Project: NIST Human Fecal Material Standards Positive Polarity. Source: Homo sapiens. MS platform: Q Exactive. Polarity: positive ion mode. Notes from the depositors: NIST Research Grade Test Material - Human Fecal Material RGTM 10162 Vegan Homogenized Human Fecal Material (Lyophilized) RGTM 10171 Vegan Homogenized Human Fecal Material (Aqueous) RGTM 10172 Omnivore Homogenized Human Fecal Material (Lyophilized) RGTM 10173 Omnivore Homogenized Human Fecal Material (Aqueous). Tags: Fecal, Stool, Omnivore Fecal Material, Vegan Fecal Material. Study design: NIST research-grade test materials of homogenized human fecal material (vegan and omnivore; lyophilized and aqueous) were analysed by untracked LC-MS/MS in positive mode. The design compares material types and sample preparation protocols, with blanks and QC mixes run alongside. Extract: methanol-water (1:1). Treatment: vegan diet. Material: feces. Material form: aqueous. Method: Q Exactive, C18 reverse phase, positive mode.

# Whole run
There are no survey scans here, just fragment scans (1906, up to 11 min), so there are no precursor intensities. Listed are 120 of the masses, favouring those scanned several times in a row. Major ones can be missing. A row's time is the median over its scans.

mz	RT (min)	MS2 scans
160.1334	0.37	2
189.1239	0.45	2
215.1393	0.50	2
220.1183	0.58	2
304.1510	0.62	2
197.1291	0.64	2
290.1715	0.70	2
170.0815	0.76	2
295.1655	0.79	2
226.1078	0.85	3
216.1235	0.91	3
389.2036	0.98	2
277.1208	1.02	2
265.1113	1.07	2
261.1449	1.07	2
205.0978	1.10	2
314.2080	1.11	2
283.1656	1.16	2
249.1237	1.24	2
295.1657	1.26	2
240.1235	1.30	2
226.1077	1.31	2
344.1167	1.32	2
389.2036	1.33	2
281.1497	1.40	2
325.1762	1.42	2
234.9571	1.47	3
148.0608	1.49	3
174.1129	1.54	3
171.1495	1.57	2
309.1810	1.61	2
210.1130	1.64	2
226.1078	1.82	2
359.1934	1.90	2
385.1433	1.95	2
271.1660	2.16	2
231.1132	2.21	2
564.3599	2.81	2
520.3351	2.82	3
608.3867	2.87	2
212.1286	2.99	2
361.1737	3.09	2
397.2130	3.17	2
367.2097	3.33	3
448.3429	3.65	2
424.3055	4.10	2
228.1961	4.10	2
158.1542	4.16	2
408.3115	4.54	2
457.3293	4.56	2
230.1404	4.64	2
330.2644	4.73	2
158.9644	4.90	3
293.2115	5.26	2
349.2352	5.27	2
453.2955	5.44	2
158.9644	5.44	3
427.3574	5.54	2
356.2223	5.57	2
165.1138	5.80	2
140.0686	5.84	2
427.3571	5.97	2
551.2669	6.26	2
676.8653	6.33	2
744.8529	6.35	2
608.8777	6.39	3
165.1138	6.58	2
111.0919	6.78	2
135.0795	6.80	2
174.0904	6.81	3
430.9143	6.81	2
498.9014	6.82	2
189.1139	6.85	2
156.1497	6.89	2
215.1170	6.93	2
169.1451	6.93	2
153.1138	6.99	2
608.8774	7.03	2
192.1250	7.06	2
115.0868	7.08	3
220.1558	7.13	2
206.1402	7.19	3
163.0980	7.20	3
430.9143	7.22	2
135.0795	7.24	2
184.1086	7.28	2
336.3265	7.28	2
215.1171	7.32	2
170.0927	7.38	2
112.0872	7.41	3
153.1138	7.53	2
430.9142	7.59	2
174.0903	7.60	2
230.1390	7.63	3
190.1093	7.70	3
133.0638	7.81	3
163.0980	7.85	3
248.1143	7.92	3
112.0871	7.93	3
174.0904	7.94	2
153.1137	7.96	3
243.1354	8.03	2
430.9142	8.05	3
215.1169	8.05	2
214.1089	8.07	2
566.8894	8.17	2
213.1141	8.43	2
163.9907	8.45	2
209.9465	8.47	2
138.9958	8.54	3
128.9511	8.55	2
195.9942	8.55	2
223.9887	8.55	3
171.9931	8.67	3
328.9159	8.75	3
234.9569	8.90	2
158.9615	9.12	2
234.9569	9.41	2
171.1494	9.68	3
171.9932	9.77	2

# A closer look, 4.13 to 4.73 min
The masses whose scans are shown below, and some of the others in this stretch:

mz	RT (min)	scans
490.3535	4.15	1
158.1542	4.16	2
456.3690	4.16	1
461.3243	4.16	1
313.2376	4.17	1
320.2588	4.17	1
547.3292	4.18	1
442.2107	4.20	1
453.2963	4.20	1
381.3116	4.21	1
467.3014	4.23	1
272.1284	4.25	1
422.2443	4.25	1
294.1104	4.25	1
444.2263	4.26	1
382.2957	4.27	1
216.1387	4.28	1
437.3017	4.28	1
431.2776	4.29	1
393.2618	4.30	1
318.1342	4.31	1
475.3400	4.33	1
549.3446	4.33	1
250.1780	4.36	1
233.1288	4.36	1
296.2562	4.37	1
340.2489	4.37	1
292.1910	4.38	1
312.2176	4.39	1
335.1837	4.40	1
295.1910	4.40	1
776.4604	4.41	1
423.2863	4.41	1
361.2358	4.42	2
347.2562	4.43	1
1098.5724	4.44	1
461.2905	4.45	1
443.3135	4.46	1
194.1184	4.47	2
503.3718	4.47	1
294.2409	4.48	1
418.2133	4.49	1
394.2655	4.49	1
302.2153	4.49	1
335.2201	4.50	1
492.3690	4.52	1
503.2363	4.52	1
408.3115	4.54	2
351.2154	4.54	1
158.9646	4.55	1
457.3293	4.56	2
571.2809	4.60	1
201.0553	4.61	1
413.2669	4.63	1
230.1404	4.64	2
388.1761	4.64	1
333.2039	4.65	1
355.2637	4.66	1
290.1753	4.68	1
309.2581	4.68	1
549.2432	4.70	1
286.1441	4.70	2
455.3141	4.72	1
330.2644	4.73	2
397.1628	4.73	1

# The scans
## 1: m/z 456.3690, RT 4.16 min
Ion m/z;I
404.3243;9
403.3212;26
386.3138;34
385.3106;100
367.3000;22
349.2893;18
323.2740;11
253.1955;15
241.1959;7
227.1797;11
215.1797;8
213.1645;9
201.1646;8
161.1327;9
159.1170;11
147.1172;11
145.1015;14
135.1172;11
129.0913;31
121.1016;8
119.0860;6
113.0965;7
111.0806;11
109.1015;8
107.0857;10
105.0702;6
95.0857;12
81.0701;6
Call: Tentatively CC(O)C(O)CCC(C)C1CCC2C3C(O)CC4CC(O)CCC4(C)C3CC(O)C12C or a related isomer (C26H46O5, [M+NH4]+).
Candidates for C26H46O5 [M+NH4]+, with the chance of each:
  CC(O)C(O)CCC(C)C1CCC2C3C(O)CC4CC(O)CCC4(C)C3CC(O)C12C (0.22)
  CC(CCC(O)CCO)C1CCC2C3C(O)CC4CC(O)CCC4(C)C3CC(O)C12C (0.13)
  none of these (0.65)
Peak assignments:
  81.0701 C6H9+
  95.0857 C7H11+
  105.0702 C8H9+
  107.0857 C8H11+
  109.1015 C8H13+
  111.0806 C7H11O+
  113.0965 C7H13O+
  119.0860 C9H11+
  121.1016 C9H13+
  129.0913 C7H13O2+
  135.1172 C10H15+
  145.1015 C11H13+
  147.1172 C11H15+
  159.1170 C12H15+
  161.1327 C12H17+
  201.1646 C15H21+
  213.1645 C16H21+
  215.1797 C16H23+
  227.1797 C17H23+
  241.1959 C18H25+
  323.2740 C24H35+
  367.3000 C26H39O+
  385.3106 C26H41O2+
  403.3212 C26H43O3+ (2 H2O + NH3 lost)

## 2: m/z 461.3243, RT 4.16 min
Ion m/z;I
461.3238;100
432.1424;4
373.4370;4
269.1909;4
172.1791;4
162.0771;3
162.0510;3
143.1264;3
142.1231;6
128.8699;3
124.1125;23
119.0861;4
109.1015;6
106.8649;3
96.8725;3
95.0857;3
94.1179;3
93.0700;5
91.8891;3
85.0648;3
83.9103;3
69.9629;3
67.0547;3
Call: Appears at about the same time as scan 1, and the two masses fit one molecule, C26H46O5, as [M+NH4]+ there and [M+Na]+ here. The ion is then C26H46NaO5+.

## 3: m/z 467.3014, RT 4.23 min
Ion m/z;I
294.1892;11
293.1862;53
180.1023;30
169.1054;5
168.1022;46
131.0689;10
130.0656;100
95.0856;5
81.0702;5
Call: Low-mass fragments fit 130.0656 C9H8N+, 81.0702 C6H9+. No formula scored well. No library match.

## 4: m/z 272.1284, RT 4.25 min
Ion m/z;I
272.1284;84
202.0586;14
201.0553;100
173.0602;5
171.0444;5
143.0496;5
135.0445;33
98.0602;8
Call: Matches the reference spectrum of Piperyline. Formula C16H17NO3, ion [M+H]+, structure O=C(C=CC=Cc1ccc2c(c1)OCO2)N1CCCC1.
Peak assignments:
  98.0602 C5H8NO+ (*C(=O)N1CCCC1)
  135.0445 C8H7O2+
  143.0496 C10H7O+
  171.0444 C11H7O2+
  173.0602 C11H9O2+ (*C=CC=Cc1ccc2c(c1)OCO2)
  201.0553 C12H9O3+ (*C(=O)C=CC=Cc1ccc2c(c1)OCO2)
  272.1284 precursor

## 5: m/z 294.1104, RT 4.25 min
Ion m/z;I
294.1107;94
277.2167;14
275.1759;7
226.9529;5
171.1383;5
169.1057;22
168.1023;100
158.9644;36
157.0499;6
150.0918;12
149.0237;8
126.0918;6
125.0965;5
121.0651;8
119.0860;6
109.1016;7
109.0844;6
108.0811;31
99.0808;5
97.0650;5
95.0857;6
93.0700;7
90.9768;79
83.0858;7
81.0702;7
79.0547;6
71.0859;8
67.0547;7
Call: Elutes with scan 4, and together they fit one molecule, C16H17NO3, as [M+H]+ there and [M+Na]+ here. The ion is then C16H17NNaO3+.

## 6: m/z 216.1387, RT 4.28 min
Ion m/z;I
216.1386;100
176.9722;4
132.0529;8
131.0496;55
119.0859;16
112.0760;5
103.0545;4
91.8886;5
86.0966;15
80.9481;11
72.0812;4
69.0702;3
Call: Tentatively N-Cinnamoylpiperidine, O=C(C=Cc1ccccc1)N1CCCCC1 (C14H17NO, [M+H]+).
Candidates for C14H17NO [M+H]+, with the chance of each:
  N-Cinnamoylpiperidine, O=C(C=Cc1ccccc1)N1CCCCC1 (0.68)
  none of these (0.32)
Peak assignments:
  69.0702 C5H9+
  72.0812 C4H10N+
  86.0966 C5H12N+
  103.0545 C8H7+
  112.0760 C6H10NO+
  119.0859 C9H11+ (C5H7NO lost)
  131.0496 C9H7O+ (C5H11N lost)
  216.1386 precursor

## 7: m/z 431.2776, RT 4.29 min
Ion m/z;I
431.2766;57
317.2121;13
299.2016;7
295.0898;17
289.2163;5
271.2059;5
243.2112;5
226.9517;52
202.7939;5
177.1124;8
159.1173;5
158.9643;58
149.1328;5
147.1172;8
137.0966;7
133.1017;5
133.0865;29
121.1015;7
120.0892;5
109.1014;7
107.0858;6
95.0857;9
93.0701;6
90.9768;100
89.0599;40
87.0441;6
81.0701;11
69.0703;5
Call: Ion formula probably C24H40NaO5+. A better scan would help confirm this. Some main peaks are unassigned, so the spectrum may be mixed.

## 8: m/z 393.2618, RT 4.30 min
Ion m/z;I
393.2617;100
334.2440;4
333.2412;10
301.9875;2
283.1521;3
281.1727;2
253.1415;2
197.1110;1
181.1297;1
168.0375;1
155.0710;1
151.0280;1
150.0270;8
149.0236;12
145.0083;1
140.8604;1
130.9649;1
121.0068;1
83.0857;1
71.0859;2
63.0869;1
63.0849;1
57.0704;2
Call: The ion is C21H38NaO5+. A better scan would help confirm this.

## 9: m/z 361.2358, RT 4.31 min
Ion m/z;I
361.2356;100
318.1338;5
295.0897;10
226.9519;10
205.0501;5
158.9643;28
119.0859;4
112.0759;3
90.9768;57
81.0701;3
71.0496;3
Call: Low-mass fragments fit 119.0859 C9H11+, 112.0759 C6H10NO+, 71.0496 C4H7O+. No formula scored well. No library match.

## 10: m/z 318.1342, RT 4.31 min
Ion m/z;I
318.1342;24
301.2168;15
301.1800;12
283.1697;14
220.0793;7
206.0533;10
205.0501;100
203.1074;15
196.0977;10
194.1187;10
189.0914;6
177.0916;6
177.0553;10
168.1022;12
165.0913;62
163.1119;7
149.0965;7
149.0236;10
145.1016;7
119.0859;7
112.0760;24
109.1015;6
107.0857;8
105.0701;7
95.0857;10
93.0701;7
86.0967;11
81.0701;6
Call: [M+H]+ of C17H19NO5, probably Piperodione, O=C(CCC(=O)c1ccc2c(c1)OCO2)C(=O)N1CCCCC1.
Candidates for C17H19NO5 [M+H]+, with the chance of each:
  Piperodione, O=C(CCC(=O)c1ccc2c(c1)OCO2)C(=O)N1CCCCC1 (0.76)
  none of these (0.24)
Peak assignments:
  81.0701 C6H9+
  86.0967 C5H12N+ (*N1CCCCC1)
  93.0701 C7H9+
  95.0857 C7H11+
  105.0701 C8H9+
  107.0857 C8H11+
  109.1015 C8H13+
  112.0760 C6H10NO+ (*C(=O)N1CCCCC1)
  119.0859 C9H11+
  145.1016 C11H13+
  149.0236 C8H5O3+ (*C(=O)c1ccc2c(c1)OCO2)
  149.0965 C10H13O+
  163.1119 C11H15O+
  165.0913 C10H13O2+
  168.1022 C9H14NO2+ (*CCC(=O)C(=O)N1CCCCC1)
  177.0553 C10H9O3+ (*CCC(=O)c1ccc2c(c1)OCO2)
  177.0916 C11H13O2+
  189.0914 C12H13O2+
  194.1187 C11H16NO2+
  196.0977 C10H14NO3+ (*C(=O)CCC(=O)C(=O)N1CCCCC1)
  203.1074 C13H15O2+
  205.0501 C11H9O4+ (*C(=O)CCC(=O)c1ccc2c(c1)OCO2)
  318.1342 precursor

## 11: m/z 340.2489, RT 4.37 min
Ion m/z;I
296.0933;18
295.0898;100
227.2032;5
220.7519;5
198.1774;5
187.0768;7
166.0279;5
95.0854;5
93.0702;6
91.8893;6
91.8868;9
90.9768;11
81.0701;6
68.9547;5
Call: Ion formula probably C19H34NO4+. A better scan would help confirm this. Some main peaks are unassigned, so the spectrum may be mixed.

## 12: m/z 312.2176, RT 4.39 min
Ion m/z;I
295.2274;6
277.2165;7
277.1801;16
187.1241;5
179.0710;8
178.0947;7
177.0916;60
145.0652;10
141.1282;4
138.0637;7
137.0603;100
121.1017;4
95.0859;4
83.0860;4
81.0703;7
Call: Tentatively 6-Gingerol, CCCCCC(O)CC(=O)CCc1ccc(O)c(OC)c1 (C17H26O4, [M+NH4]+).
Candidates for C17H26O4 [M+NH4]+, with the chance of each:
  6-Gingerol, CCCCCC(O)CC(=O)CCc1ccc(O)c(OC)c1 (0.64)
  4-hydroxy-3-[(4-hydroxy-3-methoxyphenyl)methyl]nonan-2-one, CCCCCC(O)C(Cc1ccc(O)c(OC)c1)C(C)=O (0.05)
  none of these (0.31)
Peak assignments:
  81.0703 C6H9+
  83.0860 C6H11+
  95.0859 C7H11+
  121.1017 C9H13+
  137.0603 C8H9O2+
  141.1282 C9H17O+
  145.0652 C10H9O+
  277.1801 C17H25O3+ (H2O + NH3 lost)

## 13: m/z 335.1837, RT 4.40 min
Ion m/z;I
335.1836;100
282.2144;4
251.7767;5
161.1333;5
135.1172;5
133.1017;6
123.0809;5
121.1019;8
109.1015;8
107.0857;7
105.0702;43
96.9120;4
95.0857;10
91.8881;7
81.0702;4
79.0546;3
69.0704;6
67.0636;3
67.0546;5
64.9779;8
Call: Likely formula C17H28O5 ([M+Na]+, ion C17H28NaO5+). A better scan would help confirm this.
Peak assignments:
  67.0546 C5H7+
  69.0704 C5H9+
  79.0546 C6H7+
  81.0702 C6H9+
  95.0857 C7H11+
  105.0702 C8H9+
  107.0857 C8H11+
  109.1015 C8H13+
  121.1019 C9H13+
  123.0809 C8H11O+
  133.1017 C10H13+
  135.1172 C10H15+
  161.1333 C12H17+
  335.1836 precursor

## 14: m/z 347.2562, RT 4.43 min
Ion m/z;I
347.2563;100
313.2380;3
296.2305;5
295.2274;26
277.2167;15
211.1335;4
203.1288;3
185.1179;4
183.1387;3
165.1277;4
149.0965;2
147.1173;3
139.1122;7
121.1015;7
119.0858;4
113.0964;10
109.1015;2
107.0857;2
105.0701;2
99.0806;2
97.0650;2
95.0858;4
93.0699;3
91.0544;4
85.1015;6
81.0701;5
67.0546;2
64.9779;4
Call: Ion formula probably C20H36NaO3+.
Peak assignments:
  67.0546 C5H7+
  81.0701 C6H9+
  85.1015 C6H13+
  91.0544 C7H7+
  93.0699 C7H9+
  95.0858 C7H11+
  97.0650 C6H9O+
  99.0806 C6H11O+
  105.0701 C8H9+
  107.0857 C8H11+
  109.1015 C8H13+
  113.0964 C7H13O+
  119.0858 C9H11+
  121.1015 C9H13+
  139.1122 C9H15O+
  147.1173 C11H15+
  149.0965 C10H13O+
  165.1277 C11H17O+
  183.1387 C11H19O2+
  185.1179 C10H17O3+
  211.1335 C12H19O3+
  277.2167 C18H29O2+
  295.2274 C18H31O3+ (C2H5Na lost)
  347.2563 precursor

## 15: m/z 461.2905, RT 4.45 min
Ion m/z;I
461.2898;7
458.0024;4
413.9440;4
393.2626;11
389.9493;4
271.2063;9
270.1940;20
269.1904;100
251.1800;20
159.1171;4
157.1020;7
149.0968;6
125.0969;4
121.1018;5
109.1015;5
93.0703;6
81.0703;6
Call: Likely formula C27H40O6 ([M+H]+, ion C27H41O6+).
Peak assignments:
  81.0703 C6H9+
  93.0703 C7H9+
  109.1015 C8H13+
  121.1018 C9H13+
  125.0969 C8H13O+
  149.0968 C10H13O+
  157.1020 C12H13+
  159.1171 C12H15+
  251.1800 C19H23+
  269.1904 C19H25O+
  271.2063 C19H27O+
  461.2898 precursor

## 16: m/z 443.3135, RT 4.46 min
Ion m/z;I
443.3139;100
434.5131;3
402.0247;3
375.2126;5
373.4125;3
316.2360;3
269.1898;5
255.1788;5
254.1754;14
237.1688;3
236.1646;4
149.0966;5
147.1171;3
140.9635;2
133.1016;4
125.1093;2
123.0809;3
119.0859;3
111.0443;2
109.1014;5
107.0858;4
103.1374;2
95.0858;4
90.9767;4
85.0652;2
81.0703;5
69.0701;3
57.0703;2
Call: Ion formula probably C26H44NaO4+.

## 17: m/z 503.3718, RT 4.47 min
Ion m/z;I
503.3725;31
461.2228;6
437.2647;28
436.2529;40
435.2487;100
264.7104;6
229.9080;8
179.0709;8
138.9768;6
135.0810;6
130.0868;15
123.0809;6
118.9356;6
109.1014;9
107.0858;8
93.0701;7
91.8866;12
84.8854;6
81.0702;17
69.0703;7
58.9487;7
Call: Low-mass fragments fit 135.0810 C9H11O+, 130.0868 C6H12NO2+, 123.0809 C8H11O+, 109.1014 C8H13+, 107.0858 C8H11+, 93.0701 C7H9+, 81.0702 C6H9+, 69.0703 C5H9+. No formula scored well. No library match.

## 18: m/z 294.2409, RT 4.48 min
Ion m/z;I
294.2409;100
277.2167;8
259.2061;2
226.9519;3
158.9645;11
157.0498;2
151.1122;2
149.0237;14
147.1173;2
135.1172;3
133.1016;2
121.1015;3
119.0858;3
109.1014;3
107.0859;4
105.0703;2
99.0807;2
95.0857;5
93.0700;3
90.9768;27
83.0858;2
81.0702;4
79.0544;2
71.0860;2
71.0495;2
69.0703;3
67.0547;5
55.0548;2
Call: Ion formula probably C16H33NNaO2+. This ion alone may not settle the call.

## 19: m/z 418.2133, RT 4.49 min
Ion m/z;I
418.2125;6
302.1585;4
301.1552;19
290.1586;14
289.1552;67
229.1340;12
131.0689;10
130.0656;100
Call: Likely formula C25H27N3O3 ([M+H]+, ion C25H28N3O3+).
Peak assignments:
  130.0656 C9H8N+
  229.1340 C14H17N2O+
  289.1552 C16H21N2O3+
  301.1552 C17H21N2O3+
  418.2125 precursor

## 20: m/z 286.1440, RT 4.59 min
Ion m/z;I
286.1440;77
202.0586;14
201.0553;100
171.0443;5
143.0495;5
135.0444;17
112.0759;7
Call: [M+H]+, C17H19NO3, O=C(C=CC=Cc1ccc2c(c1)OCO2)N1CCCCC1, Piperine [level 2].
Peak assignments:
  112.0759 C6H10NO+ (*C(=O)N1CCCCC1)
  135.0444 C8H7O2+
  143.0495 C10H7O+
  171.0443 C11H7O2+
  201.0553 C12H9O3+ (*C(=O)C=CC=Cc1ccc2c(c1)OCO2)
  286.1440 precursor

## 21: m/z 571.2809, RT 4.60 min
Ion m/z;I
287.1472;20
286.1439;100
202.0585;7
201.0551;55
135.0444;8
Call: The ion is C34H39N2O6+.
Peak assignments:
  135.0444 C8H7O2+
  201.0551 C12H9O3+
  286.1439 C17H20NO3+

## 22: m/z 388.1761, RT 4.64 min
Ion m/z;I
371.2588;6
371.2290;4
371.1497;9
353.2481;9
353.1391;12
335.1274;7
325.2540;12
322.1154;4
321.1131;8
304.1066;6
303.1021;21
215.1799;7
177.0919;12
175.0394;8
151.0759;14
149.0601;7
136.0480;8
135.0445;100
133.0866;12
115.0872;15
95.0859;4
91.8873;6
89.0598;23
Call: Likely formula C21H22O6 ([M+NH4]+, ion C21H26NO6+).
Candidates for C21H22O6 [M+NH4]+, with the chance of each:
  Kusunokinin, COc1ccc(CC2COC(=O)C2Cc2ccc3c(c2)OCO3)cc1OC (0.49)
  COc1ccc(CC2C(=O)OCC2Cc2ccc3c(c2)OCO3)cc1OC (0.03)
  none of these (0.48)
Peak assignments:
  95.0859 C7H11+
  135.0445 C8H7O2+
  149.0601 C9H9O2+
  151.0759 C9H11O2+
  175.0394 C10H7O3+
  177.0919 C11H13O2+
  215.1799 C16H23+
  303.1021 C20H15O3+
  321.1131 C20H17O4+
  353.1391 C21H21O5+ (H2O + NH3 lost)
  371.1497 C21H23O6+ (NH3 lost)

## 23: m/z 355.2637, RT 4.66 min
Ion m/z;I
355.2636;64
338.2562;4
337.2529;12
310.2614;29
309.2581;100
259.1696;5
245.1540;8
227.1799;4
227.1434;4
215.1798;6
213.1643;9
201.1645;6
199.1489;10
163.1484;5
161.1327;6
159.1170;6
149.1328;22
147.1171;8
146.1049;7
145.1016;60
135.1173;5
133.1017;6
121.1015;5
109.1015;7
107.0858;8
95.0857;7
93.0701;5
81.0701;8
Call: The ion is C24H35O2+.
Peak assignments:
  81.0701 C6H9+
  93.0701 C7H9+
  95.0857 C7H11+
  107.0858 C8H11+
  109.1015 C8H13+
  121.1015 C9H13+
  133.1017 C10H13+
  135.1173 C10H15+
  145.1016 C11H13+
  147.1171 C11H15+
  149.1328 C11H17+
  159.1170 C12H15+
  161.1327 C12H17+
  163.1484 C12H19+
  199.1489 C15H19+
  201.1645 C15H21+
  213.1643 C16H21+
  215.1798 C16H23+
  227.1434 C16H19O+
  227.1799 C17H23+
  245.1540 C16H21O2+
  259.1696 C17H23O2+ (C7H12 lost)
  309.2581 C23H33+ (CH2O2 lost)
  337.2529 C24H33O+ (H2O lost)
  355.2636 precursor

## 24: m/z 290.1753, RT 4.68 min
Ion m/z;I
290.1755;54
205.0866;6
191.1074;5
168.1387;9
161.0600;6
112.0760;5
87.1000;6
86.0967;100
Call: [M+H]+ of Tetrahydropiperine (C17H23NO3); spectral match. C1Oc2ccc(CCCCC(=O)N3CCCCC3)cc2O1.
Peak assignments:
  86.0967 C5H12N+ (*N1CCCCC1)
  112.0760 C6H10NO+ (*C(=O)N1CCCCC1)
  161.0600 C10H9O2+
  168.1387 C10H18NO+ (*CCCCC(=O)N1CCCCC1)
  205.0866 C12H13O3+ (*C(=O)CCCCc1ccc2c(c1)OCO2)
  290.1755 precursor

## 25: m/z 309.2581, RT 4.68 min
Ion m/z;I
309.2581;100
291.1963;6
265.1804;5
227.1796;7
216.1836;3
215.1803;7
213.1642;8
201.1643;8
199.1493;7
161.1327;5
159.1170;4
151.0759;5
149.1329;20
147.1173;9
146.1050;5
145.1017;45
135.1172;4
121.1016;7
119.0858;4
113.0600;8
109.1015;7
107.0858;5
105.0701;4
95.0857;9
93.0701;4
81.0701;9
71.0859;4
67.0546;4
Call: The ion is C23H33+. May be an in-source fragment.
Peak assignments:
  67.0546 C5H7+
  71.0859 C5H11+
  81.0701 C6H9+
  93.0701 C7H9+
  95.0857 C7H11+
  105.0701 C8H9+
  107.0858 C8H11+
  109.1015 C8H13+
  119.0858 C9H11+
  121.1016 C9H13+
  135.1172 C10H15+
  145.1017 C11H13+
  147.1173 C11H15+
  149.1329 C11H17+
  159.1170 C12H15+
  161.1327 C12H17+
  199.1493 C15H19+
  201.1643 C15H21+
  213.1642 C16H21+ (C7H12 lost)
  215.1803 C16H23+ (C7H10 lost)
  227.1796 C17H23+ (C6H10 lost)
  309.2581 precursor

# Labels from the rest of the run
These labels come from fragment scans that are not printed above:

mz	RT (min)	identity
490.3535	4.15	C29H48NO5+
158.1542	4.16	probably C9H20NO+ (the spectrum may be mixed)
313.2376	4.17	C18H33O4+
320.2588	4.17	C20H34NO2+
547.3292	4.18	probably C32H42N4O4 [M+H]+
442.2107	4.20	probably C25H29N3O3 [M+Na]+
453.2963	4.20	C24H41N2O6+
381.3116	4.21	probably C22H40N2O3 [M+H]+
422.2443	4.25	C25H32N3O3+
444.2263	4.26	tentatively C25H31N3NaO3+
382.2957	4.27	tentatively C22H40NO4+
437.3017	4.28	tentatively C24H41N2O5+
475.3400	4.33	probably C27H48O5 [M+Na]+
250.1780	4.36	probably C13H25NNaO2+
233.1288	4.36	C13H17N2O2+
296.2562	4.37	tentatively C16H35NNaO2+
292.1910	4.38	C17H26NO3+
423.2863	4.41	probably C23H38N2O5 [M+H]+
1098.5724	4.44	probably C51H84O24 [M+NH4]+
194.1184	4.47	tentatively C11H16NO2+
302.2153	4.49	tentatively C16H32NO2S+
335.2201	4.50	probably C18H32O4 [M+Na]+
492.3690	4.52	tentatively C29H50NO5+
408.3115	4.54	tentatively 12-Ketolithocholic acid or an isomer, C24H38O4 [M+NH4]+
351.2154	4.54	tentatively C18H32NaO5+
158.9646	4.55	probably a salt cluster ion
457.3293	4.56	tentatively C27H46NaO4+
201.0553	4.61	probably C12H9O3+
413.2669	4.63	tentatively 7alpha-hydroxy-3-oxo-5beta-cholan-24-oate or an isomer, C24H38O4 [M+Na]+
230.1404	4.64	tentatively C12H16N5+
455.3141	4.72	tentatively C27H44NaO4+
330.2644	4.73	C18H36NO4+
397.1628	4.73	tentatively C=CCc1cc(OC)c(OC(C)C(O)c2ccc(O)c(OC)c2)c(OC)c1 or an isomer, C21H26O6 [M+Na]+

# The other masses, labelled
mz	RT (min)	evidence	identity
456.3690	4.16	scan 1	tentatively CC(O)C(O)CCC(C)C1CCC2C3C(O)CC4CC(O)CCC4(C)C3CC(O)C12C or an isomer, C26H46O5 [M+NH4]+
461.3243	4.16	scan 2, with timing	probably [M+Na]+ of the molecule that gives 456.3690 (C26H46O5)
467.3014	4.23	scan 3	unassigned
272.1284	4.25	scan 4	putatively Piperyline, C16H17NO3 [M+H]+
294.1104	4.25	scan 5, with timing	probably [M+Na]+ of the molecule that gives 272.1284 (putatively Piperyline)
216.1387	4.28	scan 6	tentatively N-Cinnamoylpiperidine, C14H17NO [M+H]+
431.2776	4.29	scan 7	tentatively C24H40NaO5+ (the spectrum may be mixed)
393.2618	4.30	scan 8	probably C21H38NaO5+
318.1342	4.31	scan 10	likely Piperodione, C17H19NO5 [M+H]+
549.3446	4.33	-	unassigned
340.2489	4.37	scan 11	tentatively C19H34NO4+ (the spectrum may be mixed)
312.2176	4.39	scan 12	tentatively 6-Gingerol, C17H26O4 [M+NH4]+
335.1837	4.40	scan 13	probably C17H28O5 [M+Na]+
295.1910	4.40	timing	probably [M+H]+ of the molecule that gives 312.2176 (tentatively 6-Gingerol)
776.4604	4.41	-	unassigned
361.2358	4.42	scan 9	unassigned
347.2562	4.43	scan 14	tentatively C20H36NaO3+
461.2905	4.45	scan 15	probably C27H40O6 [M+H]+
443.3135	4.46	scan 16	tentatively C26H44NaO4+
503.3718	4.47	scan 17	unassigned
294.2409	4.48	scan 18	tentatively C16H33NNaO2+
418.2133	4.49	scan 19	probably C25H27N3O3 [M+H]+
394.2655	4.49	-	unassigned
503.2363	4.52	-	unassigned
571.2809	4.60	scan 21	C34H39N2O6+
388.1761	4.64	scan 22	probably C21H22O6 [M+NH4]+
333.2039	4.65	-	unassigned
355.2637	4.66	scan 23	C24H35O2+
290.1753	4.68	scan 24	putatively Tetrahydropiperine, C17H23NO3 [M+H]+
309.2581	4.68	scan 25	probably C23H33+
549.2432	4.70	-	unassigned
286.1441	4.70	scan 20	putatively Piperine, C17H19NO3 [M+H]+

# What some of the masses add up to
- At 4.16 min, 2 masses probably come from one molecule, tentatively CC(O)C(O)CCC(C)C1CCC2C3C(O)CC4CC(O)CCC4(C)C3CC(O)C12C or an isomer (C26H46O5): 456.3690 [M+NH4]+ and 461.3243 [M+Na]+.
- At 4.25 min, 2 masses probably come from one molecule, putatively Piperyline (C16H17NO3): 272.1284 [M+H]+ and 294.1104 [M+Na]+.
- At 4.39 min, 2 masses probably come from one molecule, tentatively 6-Gingerol (C17H26O4): 312.2176 [M+NH4]+ and 295.1910 [M+H]+.